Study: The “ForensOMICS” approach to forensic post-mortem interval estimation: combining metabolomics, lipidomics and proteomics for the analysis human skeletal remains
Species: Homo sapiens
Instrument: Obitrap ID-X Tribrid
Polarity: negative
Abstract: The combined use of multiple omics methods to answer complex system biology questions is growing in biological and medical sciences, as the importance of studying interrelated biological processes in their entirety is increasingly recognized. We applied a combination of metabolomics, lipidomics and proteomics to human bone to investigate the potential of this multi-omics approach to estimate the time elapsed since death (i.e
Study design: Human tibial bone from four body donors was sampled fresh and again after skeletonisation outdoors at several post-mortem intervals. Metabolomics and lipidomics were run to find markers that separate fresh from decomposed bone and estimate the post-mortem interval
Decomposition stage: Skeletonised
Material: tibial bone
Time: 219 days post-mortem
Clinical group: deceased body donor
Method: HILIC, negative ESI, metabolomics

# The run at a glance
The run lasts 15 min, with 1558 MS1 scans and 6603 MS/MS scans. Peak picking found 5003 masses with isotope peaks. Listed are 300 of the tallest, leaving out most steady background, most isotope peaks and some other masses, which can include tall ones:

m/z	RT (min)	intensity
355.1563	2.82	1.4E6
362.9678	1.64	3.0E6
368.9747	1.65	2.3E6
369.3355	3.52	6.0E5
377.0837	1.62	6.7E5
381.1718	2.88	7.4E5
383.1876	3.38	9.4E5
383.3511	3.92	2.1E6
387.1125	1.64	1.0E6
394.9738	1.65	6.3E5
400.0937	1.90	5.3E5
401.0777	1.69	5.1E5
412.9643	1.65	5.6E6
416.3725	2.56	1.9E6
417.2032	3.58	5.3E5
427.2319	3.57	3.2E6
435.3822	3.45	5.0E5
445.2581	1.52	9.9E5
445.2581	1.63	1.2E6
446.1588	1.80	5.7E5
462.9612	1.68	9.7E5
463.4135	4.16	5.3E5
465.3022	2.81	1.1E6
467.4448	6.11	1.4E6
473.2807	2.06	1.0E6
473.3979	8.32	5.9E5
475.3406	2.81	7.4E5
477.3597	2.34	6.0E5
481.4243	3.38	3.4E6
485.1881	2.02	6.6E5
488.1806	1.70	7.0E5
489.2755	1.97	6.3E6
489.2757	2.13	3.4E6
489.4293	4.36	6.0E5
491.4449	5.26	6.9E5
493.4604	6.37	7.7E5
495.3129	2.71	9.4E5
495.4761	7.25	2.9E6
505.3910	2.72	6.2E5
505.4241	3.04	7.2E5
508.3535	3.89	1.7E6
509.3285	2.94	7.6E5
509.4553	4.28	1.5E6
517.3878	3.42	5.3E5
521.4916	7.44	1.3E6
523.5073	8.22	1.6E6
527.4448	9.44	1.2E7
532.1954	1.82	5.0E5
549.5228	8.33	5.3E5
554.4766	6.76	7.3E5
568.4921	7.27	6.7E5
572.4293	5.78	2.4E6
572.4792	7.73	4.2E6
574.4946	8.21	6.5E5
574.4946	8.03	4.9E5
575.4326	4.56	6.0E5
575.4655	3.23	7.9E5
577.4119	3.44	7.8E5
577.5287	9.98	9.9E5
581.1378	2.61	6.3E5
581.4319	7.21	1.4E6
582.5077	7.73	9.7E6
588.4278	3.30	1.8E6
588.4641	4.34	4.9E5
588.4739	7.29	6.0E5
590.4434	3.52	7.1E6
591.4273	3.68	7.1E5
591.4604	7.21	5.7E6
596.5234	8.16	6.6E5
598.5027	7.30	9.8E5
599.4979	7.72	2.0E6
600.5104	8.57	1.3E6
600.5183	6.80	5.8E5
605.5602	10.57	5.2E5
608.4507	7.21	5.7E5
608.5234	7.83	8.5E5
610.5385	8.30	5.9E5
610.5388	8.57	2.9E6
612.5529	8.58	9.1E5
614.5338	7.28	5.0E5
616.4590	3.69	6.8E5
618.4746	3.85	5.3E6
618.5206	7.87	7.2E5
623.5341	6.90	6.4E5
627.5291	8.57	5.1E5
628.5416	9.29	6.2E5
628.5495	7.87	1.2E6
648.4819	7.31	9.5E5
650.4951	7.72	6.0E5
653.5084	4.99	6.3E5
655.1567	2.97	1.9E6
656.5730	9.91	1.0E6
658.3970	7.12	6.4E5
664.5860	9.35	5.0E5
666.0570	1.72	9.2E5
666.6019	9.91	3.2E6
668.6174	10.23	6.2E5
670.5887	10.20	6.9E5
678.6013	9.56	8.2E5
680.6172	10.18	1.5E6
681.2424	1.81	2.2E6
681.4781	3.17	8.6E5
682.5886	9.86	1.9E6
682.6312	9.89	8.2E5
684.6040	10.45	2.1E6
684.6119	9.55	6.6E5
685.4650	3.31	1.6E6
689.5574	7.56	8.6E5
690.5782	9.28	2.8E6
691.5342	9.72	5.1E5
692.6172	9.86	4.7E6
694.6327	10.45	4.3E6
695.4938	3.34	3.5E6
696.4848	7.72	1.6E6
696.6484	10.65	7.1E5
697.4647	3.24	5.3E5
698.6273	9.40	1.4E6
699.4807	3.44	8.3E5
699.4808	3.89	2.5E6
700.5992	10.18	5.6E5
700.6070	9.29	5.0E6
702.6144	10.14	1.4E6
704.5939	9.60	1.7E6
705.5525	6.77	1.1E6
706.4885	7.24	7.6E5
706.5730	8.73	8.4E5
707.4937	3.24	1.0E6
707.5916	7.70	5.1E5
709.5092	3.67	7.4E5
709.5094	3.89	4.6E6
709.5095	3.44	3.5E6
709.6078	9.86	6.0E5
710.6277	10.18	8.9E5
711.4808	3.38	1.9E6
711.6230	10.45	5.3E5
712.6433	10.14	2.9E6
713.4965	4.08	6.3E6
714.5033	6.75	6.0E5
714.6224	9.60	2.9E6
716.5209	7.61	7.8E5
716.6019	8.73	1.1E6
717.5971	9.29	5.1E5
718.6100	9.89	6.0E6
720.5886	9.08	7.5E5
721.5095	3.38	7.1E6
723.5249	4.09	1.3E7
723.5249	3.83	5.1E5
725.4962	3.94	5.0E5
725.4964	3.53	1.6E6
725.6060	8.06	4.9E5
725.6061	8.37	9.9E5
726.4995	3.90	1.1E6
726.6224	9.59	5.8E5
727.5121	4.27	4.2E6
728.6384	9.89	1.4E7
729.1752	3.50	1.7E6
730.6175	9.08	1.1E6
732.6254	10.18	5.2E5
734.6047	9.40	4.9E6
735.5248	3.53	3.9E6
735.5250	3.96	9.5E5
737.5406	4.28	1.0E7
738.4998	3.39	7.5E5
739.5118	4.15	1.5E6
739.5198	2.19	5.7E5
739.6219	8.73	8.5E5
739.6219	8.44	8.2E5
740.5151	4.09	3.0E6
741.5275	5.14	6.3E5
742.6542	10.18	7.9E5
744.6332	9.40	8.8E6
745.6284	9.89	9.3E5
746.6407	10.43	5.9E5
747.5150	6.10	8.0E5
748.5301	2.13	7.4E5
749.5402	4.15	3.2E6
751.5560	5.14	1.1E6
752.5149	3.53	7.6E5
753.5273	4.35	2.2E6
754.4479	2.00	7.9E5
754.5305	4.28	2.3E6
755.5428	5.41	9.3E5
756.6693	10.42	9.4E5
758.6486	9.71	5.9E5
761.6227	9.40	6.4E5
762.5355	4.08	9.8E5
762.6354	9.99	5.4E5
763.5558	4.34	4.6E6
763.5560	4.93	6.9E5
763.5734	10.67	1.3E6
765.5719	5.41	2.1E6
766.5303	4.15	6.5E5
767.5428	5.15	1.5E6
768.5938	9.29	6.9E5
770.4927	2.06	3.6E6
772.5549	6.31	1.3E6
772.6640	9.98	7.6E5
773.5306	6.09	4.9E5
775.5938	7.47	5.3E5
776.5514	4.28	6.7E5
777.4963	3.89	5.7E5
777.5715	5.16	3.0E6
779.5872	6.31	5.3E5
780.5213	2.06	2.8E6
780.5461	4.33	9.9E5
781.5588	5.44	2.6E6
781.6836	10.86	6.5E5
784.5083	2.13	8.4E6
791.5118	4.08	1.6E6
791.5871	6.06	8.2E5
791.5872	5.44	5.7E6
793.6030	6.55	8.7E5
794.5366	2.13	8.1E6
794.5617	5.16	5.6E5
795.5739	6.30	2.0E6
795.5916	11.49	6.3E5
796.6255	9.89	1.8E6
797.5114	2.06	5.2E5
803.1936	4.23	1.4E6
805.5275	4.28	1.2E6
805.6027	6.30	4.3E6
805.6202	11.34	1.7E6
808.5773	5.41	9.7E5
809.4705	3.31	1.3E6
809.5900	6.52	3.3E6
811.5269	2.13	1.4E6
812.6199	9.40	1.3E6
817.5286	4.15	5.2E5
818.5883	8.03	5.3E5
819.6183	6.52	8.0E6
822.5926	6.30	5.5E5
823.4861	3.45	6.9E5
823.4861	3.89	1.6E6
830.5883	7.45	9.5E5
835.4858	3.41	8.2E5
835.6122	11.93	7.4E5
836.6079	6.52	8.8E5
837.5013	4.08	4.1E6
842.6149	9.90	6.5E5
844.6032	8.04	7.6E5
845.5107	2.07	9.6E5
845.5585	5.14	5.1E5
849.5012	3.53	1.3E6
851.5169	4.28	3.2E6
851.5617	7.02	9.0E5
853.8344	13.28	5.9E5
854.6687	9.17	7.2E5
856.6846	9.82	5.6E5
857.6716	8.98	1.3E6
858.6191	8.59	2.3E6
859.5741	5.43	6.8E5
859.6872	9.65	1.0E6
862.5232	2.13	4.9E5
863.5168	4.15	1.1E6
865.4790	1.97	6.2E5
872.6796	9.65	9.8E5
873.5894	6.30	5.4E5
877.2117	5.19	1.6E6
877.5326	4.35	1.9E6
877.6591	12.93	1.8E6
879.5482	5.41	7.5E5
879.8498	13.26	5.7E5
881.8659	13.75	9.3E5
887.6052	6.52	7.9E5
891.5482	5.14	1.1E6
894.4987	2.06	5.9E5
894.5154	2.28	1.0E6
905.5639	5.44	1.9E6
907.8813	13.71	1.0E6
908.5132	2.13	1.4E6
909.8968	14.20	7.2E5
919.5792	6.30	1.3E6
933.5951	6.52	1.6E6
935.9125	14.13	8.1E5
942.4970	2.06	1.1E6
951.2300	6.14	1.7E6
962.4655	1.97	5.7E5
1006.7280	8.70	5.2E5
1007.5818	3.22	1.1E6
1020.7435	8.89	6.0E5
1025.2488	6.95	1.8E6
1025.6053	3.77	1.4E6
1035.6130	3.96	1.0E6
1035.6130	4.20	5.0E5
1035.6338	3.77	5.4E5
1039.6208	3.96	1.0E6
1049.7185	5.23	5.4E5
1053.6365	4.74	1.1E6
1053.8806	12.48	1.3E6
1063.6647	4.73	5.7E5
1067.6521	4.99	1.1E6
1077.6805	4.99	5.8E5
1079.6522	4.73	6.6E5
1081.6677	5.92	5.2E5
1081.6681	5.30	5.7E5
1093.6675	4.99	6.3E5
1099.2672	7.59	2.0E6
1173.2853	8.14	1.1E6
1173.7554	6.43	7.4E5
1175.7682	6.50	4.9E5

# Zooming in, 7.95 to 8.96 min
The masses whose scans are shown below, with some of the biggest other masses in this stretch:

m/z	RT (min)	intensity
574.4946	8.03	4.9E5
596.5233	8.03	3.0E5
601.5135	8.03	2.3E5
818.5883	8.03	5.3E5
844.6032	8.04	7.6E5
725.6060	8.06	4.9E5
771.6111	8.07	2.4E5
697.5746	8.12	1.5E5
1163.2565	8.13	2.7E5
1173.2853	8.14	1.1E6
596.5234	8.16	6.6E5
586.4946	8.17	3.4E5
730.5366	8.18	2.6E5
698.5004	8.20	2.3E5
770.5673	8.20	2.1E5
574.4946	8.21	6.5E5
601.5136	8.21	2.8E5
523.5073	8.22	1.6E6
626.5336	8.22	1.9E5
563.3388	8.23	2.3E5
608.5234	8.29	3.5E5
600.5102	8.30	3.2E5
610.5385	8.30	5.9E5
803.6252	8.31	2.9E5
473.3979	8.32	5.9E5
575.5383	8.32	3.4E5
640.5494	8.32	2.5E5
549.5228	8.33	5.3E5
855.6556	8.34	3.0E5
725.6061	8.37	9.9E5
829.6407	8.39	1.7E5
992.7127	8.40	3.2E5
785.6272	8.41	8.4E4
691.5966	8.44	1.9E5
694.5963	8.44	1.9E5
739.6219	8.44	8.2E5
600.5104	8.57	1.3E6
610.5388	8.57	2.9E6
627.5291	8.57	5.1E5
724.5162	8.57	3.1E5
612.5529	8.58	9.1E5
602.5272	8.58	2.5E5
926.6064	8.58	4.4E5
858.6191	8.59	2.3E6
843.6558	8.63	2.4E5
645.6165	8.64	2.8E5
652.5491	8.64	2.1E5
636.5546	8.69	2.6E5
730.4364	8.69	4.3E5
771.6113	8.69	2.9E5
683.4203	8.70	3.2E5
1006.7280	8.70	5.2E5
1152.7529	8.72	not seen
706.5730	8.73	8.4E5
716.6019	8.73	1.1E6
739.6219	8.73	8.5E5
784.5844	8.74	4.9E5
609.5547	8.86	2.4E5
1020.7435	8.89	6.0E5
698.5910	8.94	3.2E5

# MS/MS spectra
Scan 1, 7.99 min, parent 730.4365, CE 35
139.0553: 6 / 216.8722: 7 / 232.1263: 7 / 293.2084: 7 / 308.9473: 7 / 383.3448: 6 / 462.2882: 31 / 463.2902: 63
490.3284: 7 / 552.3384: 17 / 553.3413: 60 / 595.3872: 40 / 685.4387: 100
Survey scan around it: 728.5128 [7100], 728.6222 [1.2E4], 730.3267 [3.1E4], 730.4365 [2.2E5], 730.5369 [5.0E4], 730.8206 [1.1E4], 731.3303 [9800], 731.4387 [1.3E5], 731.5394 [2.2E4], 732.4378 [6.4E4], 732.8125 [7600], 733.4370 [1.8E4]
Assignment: Ranked ion formulas (unconfirmed): C41H66NO6P2-, score 0.17.

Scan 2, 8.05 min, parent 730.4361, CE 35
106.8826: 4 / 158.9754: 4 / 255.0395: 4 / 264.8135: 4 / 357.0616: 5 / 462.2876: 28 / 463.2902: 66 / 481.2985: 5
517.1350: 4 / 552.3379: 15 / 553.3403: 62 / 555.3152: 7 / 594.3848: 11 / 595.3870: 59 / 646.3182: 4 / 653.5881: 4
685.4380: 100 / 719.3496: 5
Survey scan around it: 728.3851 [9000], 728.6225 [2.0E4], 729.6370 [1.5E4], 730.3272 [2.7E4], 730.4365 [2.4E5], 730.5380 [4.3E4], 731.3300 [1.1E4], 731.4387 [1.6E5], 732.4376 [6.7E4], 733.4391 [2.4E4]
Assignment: Ranked ion formulas (unconfirmed): C37H64NO13-, score 0.22.

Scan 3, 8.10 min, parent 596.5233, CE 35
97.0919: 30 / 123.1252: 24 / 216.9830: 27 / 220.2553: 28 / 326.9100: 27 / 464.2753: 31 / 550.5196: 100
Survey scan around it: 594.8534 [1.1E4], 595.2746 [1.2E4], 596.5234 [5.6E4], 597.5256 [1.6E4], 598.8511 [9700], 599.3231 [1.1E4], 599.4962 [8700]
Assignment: Tentative composition C36H70NO5-. Some main peaks are unassigned, so the spectrum may be mixed.

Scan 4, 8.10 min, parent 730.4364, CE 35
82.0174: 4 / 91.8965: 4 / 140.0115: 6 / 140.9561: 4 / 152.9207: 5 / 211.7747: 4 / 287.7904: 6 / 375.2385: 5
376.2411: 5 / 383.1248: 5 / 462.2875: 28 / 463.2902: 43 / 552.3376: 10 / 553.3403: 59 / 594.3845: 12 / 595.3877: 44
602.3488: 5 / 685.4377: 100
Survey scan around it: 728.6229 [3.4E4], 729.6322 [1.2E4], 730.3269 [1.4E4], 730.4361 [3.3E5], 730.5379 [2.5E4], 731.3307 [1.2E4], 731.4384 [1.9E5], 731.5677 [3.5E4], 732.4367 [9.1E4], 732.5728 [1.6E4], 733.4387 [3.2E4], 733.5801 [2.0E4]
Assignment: Ranked ion formulas (unconfirmed): C37H64NO13-, score 0.48.

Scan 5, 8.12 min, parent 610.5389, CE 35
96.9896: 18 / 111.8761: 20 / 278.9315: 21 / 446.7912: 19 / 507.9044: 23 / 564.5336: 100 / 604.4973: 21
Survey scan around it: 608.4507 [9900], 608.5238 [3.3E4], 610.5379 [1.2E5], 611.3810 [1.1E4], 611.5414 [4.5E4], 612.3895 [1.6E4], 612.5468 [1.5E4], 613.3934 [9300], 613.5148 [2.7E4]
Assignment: Tentative composition C37H72NO5-. Some main peaks are unassigned, so the spectrum may be mixed.

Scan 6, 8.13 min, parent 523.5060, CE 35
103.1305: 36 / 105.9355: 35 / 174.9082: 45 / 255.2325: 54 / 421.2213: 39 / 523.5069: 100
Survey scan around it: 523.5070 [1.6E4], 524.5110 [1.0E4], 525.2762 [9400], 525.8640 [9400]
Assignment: The ion is C34H67O3-. This scan alone may not settle the call. Some main peaks are unassigned, so the spectrum may be mixed.

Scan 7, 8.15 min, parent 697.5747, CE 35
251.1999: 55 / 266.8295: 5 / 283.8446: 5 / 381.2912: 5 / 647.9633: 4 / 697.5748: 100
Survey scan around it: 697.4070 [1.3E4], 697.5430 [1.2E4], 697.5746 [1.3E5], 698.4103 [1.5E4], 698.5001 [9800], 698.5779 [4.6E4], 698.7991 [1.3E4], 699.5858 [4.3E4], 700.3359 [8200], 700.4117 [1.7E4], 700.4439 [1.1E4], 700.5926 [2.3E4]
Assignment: Ranked ion formulas (unconfirmed): C40H77N2O7-, score 0.12.

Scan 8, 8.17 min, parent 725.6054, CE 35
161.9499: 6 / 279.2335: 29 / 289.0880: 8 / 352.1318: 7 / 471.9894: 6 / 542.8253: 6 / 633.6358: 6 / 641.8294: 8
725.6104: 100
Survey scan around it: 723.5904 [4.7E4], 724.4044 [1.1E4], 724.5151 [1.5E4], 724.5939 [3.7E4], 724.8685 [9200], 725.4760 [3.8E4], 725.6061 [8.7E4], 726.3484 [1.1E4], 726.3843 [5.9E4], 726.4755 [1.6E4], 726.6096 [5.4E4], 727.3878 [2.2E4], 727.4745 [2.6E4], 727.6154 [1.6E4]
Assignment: Tentative composition C47H81O5-. This scan alone may not settle the call.

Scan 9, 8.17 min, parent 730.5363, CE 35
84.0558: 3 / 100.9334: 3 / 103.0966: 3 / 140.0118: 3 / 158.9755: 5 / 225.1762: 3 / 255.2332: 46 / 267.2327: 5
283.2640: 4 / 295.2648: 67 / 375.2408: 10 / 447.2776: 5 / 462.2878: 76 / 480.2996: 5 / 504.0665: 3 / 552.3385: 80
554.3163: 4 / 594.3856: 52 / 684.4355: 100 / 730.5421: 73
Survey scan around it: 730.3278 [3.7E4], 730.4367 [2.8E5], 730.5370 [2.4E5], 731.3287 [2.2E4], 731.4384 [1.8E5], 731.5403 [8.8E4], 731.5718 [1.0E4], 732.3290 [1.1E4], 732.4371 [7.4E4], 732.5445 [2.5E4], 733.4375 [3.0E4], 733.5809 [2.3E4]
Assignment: Tentative composition C40H77NO8P-. Some main peaks are unassigned, so the spectrum may be mixed. The spectrum may be mixed.

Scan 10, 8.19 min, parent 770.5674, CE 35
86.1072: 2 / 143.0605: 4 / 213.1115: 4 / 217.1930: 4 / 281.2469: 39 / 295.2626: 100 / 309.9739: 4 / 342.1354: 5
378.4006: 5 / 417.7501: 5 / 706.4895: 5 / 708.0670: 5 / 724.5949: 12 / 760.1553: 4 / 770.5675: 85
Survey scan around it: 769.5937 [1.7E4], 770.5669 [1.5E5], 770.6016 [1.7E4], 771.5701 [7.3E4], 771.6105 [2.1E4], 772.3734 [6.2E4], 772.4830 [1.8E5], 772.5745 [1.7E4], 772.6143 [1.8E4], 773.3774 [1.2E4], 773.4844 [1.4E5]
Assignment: Ion C43H81NO8P-, likely [M-H]- of C43H82NO8P; structure open. Estimated probability 0.96. Likely class: Glycerophospholipids.
Peak formulas, by exact mass:
m/z 281.2469 C18H33O2-
m/z 295.2626 C19H35O2-
m/z 770.5675 C43H81NO8P- precursor

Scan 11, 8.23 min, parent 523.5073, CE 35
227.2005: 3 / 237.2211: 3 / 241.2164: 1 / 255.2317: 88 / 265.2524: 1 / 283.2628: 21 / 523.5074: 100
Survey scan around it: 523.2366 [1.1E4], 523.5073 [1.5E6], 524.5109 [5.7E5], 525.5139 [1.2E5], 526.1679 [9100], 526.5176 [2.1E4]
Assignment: The ion is C34H67O3-. Estimated probability 0.99. Likely class: Fatty Acyls.
Peak formulas, by exact mass:
m/z 255.2317 C16H31O2-
m/z 283.2628 C18H35O2-
m/z 523.5074 C34H67O3- precursor

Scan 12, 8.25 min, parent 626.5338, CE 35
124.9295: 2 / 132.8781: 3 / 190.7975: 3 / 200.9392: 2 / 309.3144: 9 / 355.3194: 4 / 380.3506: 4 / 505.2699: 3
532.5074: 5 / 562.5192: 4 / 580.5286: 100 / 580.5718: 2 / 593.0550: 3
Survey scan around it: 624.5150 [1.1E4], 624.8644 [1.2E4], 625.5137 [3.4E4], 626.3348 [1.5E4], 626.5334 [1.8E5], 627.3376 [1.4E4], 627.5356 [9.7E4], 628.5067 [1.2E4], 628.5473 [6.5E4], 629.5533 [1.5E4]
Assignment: The ion is C37H72NO6-. Estimated probability 0.99.
Peak formulas, by exact mass:
m/z 309.3144 C21H41O-
m/z 380.3506 C24H46NO2-
m/z 532.5074 C35H66NO2- loss of C2H6O4
m/z 562.5192 C36H68NO3- loss of CH2O2 + H2O
m/z 580.5286 C36H70NO4- loss of CH2O2

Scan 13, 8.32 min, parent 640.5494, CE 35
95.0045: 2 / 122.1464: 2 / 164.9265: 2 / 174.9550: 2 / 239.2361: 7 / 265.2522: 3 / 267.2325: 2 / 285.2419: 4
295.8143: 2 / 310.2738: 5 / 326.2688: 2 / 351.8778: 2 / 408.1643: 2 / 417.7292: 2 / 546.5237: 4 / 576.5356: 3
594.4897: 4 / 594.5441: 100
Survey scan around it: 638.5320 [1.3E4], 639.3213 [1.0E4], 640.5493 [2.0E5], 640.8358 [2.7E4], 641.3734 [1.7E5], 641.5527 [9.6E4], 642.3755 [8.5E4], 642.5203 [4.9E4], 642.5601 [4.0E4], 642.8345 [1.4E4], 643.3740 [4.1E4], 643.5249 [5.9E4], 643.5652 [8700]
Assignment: The ion is C38H74NO6-. Estimated probability 1.00.
Peak formulas, by exact mass:
m/z 239.2361 C16H31O-
m/z 310.2738 C19H36NO2-
m/z 594.5441 C37H72NO4- loss of CH2O2

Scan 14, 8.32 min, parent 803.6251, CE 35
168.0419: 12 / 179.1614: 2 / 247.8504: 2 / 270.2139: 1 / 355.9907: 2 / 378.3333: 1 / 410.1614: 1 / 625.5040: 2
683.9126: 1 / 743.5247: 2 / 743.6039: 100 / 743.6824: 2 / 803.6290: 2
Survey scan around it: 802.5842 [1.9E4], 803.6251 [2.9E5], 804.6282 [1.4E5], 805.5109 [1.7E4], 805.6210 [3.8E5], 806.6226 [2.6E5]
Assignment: [M+HCOO]- of SM 38:1;O2, C43H87N2O6P (rule-based lipid annotation).
Peak formulas, by exact mass:
m/z 168.0419 C4H11NO4P-
m/z 743.6039 C42H84N2O6P- loss of C2H4O2
m/z 803.6290 C44H88N2O8P- precursor

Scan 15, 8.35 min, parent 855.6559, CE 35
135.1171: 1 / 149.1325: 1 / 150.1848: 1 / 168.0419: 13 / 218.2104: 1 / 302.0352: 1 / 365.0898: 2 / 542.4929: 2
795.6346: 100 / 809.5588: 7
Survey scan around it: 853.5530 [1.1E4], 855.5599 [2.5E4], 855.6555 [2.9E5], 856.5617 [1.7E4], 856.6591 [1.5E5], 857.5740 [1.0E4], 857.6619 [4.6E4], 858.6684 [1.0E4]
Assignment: sphingomyelin; SM 42:3;O2; C47H91N2O6P; [M+HCOO]-. Only the total of carbons and double bonds is known.
Peak formulas, by exact mass:
m/z 168.0419 C4H11NO4P-
m/z 795.6346 C46H88N2O6P- loss of C2H4O2

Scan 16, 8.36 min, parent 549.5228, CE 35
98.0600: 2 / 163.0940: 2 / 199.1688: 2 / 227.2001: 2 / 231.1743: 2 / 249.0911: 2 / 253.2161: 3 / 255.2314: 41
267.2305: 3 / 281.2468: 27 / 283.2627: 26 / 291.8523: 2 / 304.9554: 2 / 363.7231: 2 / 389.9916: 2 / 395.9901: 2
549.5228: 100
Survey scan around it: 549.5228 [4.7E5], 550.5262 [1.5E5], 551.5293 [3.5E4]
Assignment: Ion C36H69O3-, likely [M-H]- of C36H70O3; structure open. Estimated probability 0.96.
Peak formulas, by exact mass:
m/z 199.1688 C12H23O2-
m/z 227.2001 C14H27O2-
m/z 231.1743 C16H23O-
m/z 253.2161 C16H29O2-
m/z 255.2314 C16H31O2-
m/z 267.2305 C17H31O2-
m/z 281.2468 C18H33O2-
m/z 283.2627 C18H35O2-
m/z 549.5228 C36H69O3- precursor
Possible structures for C36H70O3 [M-H]- (probability):
8% 18-hydroxyoctadecyl (Z)-octadec-9-enoate, CCCCCCCCC=CCCCCCCCC(=O)OCCCCCCCCCCCCCCCCCCO
8% [(Z,12R)-12-hydroxyoctadec-9-enyl] octadecanoate, CCCCCCCCCCCCCCCCCC(=O)OCCCCCCCCC=CCC(O)CCCCCC
5% hexadecanoyl icosanoate, CCCCCCCCCCCCCCCCCCCC(=O)OC(=O)CCCCCCCCCCCCCCC
4% octadecanoyl octadecanoate, CCCCCCCCCCCCCCCCCC(=O)OC(=O)CCCCCCCCCCCCCCCCC
75% something else

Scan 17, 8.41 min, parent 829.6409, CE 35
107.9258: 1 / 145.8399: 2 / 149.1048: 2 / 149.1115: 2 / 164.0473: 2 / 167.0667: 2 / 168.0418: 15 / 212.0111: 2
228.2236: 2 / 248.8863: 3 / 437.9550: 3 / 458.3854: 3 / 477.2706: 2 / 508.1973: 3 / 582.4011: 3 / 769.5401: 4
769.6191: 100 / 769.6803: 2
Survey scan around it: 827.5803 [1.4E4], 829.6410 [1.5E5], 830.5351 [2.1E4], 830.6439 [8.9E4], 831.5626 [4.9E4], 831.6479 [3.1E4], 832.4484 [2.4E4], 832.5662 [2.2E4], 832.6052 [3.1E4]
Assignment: Fragments are those of a sphingomyelin. Mass fits SM 40:2;O2, C45H89N2O6P, as [M+HCOO]-.
Peak formulas, by exact mass:
m/z 168.0418 C4H11NO4P-
m/z 769.6191 C44H86N2O6P- loss of C2H4O2

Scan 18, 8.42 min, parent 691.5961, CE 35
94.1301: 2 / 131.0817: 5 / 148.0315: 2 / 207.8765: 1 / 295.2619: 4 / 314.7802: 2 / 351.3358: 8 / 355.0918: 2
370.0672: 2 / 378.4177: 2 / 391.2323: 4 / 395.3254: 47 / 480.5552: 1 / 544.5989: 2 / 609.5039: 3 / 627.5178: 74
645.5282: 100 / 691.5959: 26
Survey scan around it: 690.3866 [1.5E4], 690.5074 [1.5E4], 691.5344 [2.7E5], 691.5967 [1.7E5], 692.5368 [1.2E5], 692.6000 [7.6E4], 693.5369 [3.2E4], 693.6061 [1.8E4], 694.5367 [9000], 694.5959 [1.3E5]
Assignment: The ion is C42H79N2O5-. Estimated probability 0.98. Likely class: Carboxylic acids and derivatives.
Peak formulas, by exact mass:
m/z 131.0817 C5H11N2O2-
m/z 295.2619 C19H35O2-
m/z 351.3358 C22H43N2O-
m/z 395.3254 C23H43N2O3-
m/z 691.5959 C42H79N2O5- precursor

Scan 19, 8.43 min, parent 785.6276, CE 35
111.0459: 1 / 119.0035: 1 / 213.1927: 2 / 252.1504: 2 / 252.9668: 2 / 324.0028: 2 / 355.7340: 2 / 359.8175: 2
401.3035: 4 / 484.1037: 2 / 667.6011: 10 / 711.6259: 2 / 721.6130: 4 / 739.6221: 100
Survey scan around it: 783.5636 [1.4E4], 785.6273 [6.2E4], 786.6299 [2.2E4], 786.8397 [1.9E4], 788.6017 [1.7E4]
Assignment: The ion is C49H85O7-. Estimated probability 0.99.
Peak formulas, by exact mass:
m/z 667.6011 C45H79O3-
m/z 739.6221 C48H83O5- loss of CH2O2

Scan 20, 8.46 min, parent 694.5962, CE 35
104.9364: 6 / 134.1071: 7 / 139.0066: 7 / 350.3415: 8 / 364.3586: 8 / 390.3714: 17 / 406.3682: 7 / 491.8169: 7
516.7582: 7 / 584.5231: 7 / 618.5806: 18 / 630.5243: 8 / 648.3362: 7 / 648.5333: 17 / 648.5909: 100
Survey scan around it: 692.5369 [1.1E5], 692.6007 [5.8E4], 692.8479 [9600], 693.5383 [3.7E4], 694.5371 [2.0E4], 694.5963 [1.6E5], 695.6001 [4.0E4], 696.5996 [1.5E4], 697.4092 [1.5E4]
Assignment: The ion is C42H80NO6-. Estimated probability 1.00.
Peak formulas, by exact mass:
m/z 350.3415 C23H44NO-
m/z 364.3586 C24H46NO-
m/z 390.3714 C26H48NO-
m/z 406.3682 C26H48NO2-
m/z 584.5231 C35H70NO5-
m/z 618.5806 C40H76NO3- loss of C2H4O3
m/z 648.5909 C41H78NO4- loss of CH2O2

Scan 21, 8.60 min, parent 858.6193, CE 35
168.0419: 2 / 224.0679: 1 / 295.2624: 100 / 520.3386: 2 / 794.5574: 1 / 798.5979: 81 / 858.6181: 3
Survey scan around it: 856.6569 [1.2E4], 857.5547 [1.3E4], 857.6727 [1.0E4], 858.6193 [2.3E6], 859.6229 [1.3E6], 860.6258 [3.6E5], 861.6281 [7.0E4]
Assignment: Lipid: PC 19:1_19:1 (C46H88NO8P, [M+HCOO]-).
Peak formulas, by exact mass:
m/z 295.2624 C19H35O2-
m/z 798.5979 C45H85NO8P- loss of C2H4O2
m/z 858.6181 C47H89NO10P- precursor

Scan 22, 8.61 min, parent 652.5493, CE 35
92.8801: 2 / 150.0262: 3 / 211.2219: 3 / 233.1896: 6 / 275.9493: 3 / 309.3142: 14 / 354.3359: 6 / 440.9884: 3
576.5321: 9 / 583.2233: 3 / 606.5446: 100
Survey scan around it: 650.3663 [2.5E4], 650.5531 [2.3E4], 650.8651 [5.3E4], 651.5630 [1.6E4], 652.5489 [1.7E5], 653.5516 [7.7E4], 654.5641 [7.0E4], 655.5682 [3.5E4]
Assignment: The ion is C39H74NO6-. Estimated probability 1.00.
Peak formulas, by exact mass:
m/z 233.1896 C16H25O-
m/z 309.3142 C21H41O-
m/z 354.3359 C22H44NO2-
m/z 576.5321 C37H70NO3- loss of C2H4O3
m/z 606.5446 C38H72NO4- loss of CH2O2

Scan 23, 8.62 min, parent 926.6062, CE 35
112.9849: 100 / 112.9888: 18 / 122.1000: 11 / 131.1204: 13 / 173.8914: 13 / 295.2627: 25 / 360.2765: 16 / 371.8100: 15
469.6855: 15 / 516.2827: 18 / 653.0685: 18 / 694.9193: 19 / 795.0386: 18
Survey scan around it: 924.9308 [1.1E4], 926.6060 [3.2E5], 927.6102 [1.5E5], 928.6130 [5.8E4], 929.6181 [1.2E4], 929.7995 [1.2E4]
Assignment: Appears at about the same time as scan 21, and together they fit one molecule, C46H88NO8P, as [M+HCOO]- there and [M+HCOO+HCOONa]- here. The ion is then C48H90NNaO12P-.
Peak formulas, by exact mass:
m/z 112.9849 C2H2NaO4-
m/z 112.9888 C4HO4-

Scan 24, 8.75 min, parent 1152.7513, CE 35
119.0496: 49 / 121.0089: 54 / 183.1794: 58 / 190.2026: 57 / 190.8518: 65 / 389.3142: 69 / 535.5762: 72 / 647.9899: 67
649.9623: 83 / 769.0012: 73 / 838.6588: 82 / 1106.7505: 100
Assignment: The ion is C59H110NO20-. This scan alone may not settle the call. Some main peaks are unassigned, so the spectrum may be mixed.

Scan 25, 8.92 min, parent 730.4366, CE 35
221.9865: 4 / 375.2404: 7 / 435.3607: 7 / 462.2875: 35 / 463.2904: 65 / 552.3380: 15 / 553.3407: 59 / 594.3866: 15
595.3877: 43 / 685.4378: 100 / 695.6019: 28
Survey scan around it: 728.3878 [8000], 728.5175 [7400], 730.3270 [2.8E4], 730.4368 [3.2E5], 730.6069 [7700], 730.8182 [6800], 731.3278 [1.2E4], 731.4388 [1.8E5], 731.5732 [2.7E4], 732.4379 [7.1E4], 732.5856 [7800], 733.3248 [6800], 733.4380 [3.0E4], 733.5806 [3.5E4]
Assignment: Ranked ion formulas (unconfirmed): C37H64NO13-, score 0.37.

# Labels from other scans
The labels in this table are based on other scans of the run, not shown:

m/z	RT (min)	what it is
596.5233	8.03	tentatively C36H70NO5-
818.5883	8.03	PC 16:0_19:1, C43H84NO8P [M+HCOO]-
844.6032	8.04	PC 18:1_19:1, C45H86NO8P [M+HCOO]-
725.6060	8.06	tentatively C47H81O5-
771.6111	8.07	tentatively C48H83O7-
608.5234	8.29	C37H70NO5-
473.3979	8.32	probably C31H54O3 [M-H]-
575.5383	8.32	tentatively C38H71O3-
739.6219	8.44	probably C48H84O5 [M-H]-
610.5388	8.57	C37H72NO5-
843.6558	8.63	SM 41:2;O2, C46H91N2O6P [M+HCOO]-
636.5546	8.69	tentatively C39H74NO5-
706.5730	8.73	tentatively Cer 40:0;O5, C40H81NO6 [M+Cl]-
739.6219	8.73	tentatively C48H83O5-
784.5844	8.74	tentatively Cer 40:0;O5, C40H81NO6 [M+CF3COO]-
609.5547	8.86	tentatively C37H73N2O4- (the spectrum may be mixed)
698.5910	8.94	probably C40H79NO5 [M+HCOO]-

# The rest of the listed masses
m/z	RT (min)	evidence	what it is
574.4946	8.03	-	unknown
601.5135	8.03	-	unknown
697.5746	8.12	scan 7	unknown
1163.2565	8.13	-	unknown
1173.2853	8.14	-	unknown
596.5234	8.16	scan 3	tentatively C36H70NO5- (the spectrum may be mixed)
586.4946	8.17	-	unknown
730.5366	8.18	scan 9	tentatively C40H77NO8P- (the spectrum may be mixed)
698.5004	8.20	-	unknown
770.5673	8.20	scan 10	probably C43H82NO8P [M-H]-
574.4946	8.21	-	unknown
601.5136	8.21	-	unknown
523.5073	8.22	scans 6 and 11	probably C34H67O3- (the spectrum may be mixed)
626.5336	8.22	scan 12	C37H72NO6-
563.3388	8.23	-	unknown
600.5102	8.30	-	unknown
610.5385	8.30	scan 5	tentatively C37H72NO5- (the spectrum may be mixed)
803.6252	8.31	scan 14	SM 38:1;O2, C43H87N2O6P [M+HCOO]-
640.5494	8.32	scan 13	C38H74NO6-
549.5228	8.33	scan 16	probably C36H70O3 [M-H]-
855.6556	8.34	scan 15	SM 42:3;O2, C47H91N2O6P [M+HCOO]-
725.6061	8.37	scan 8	tentatively C47H81O5-
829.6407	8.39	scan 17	SM 40:2;O2, C45H89N2O6P [M+HCOO]-
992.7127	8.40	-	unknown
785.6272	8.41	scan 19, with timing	probably [M+HCOO]- of the molecule that gives 739.6219 (C48H84O5)
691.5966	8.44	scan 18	C42H79N2O5-
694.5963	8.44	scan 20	C42H80NO6-
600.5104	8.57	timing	probably [M+Cl]- of the molecule that gives 610.5388 (C36H71NO3)
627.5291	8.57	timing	probably [M+NO3]- of the molecule that gives 610.5388 (C36H71NO3)
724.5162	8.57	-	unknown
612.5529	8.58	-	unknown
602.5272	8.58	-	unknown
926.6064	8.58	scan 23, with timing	probably [M+HCOO+HCOONa]- of the molecule that gives 858.6191 (PC 19:1_19:1)
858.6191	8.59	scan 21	PC 19:1_19:1, C46H88NO8P [M+HCOO]-
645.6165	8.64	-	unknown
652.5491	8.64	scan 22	C39H74NO6-
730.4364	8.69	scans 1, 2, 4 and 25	unknown
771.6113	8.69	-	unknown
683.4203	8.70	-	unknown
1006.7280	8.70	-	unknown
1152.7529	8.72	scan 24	probably C59H110NO20- (the spectrum may be mixed) (not in the survey scan, so doubtful)
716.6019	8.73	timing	probably [M+HCOO]- of the molecule that gives 706.5730 (tentatively Cer 40:0;O5)
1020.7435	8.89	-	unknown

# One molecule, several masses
- At 8.44 min, 2 masses probably come from one molecule, C48H84O5: 739.6219 [M-H]- and 785.6272 [M+HCOO]-.
- At 8.57 min, 3 masses probably come from one molecule, C36H71NO3: 610.5388 [M+HCOO]-, 600.5104 [M+Cl]- and 627.5291 [M+NO3]-.
- At 8.59 min, 2 masses probably come from one molecule, PC 19:1_19:1 (C46H88NO8P): 858.6191 [M+HCOO]- and 926.6064 [M+HCOO+HCOONa]-.
- At 8.73 min, 2 masses probably come from one molecule, tentatively Cer 40:0;O5 (C40H81NO6): 706.5730 [M+Cl]- and 716.6019 [M+HCOO]-.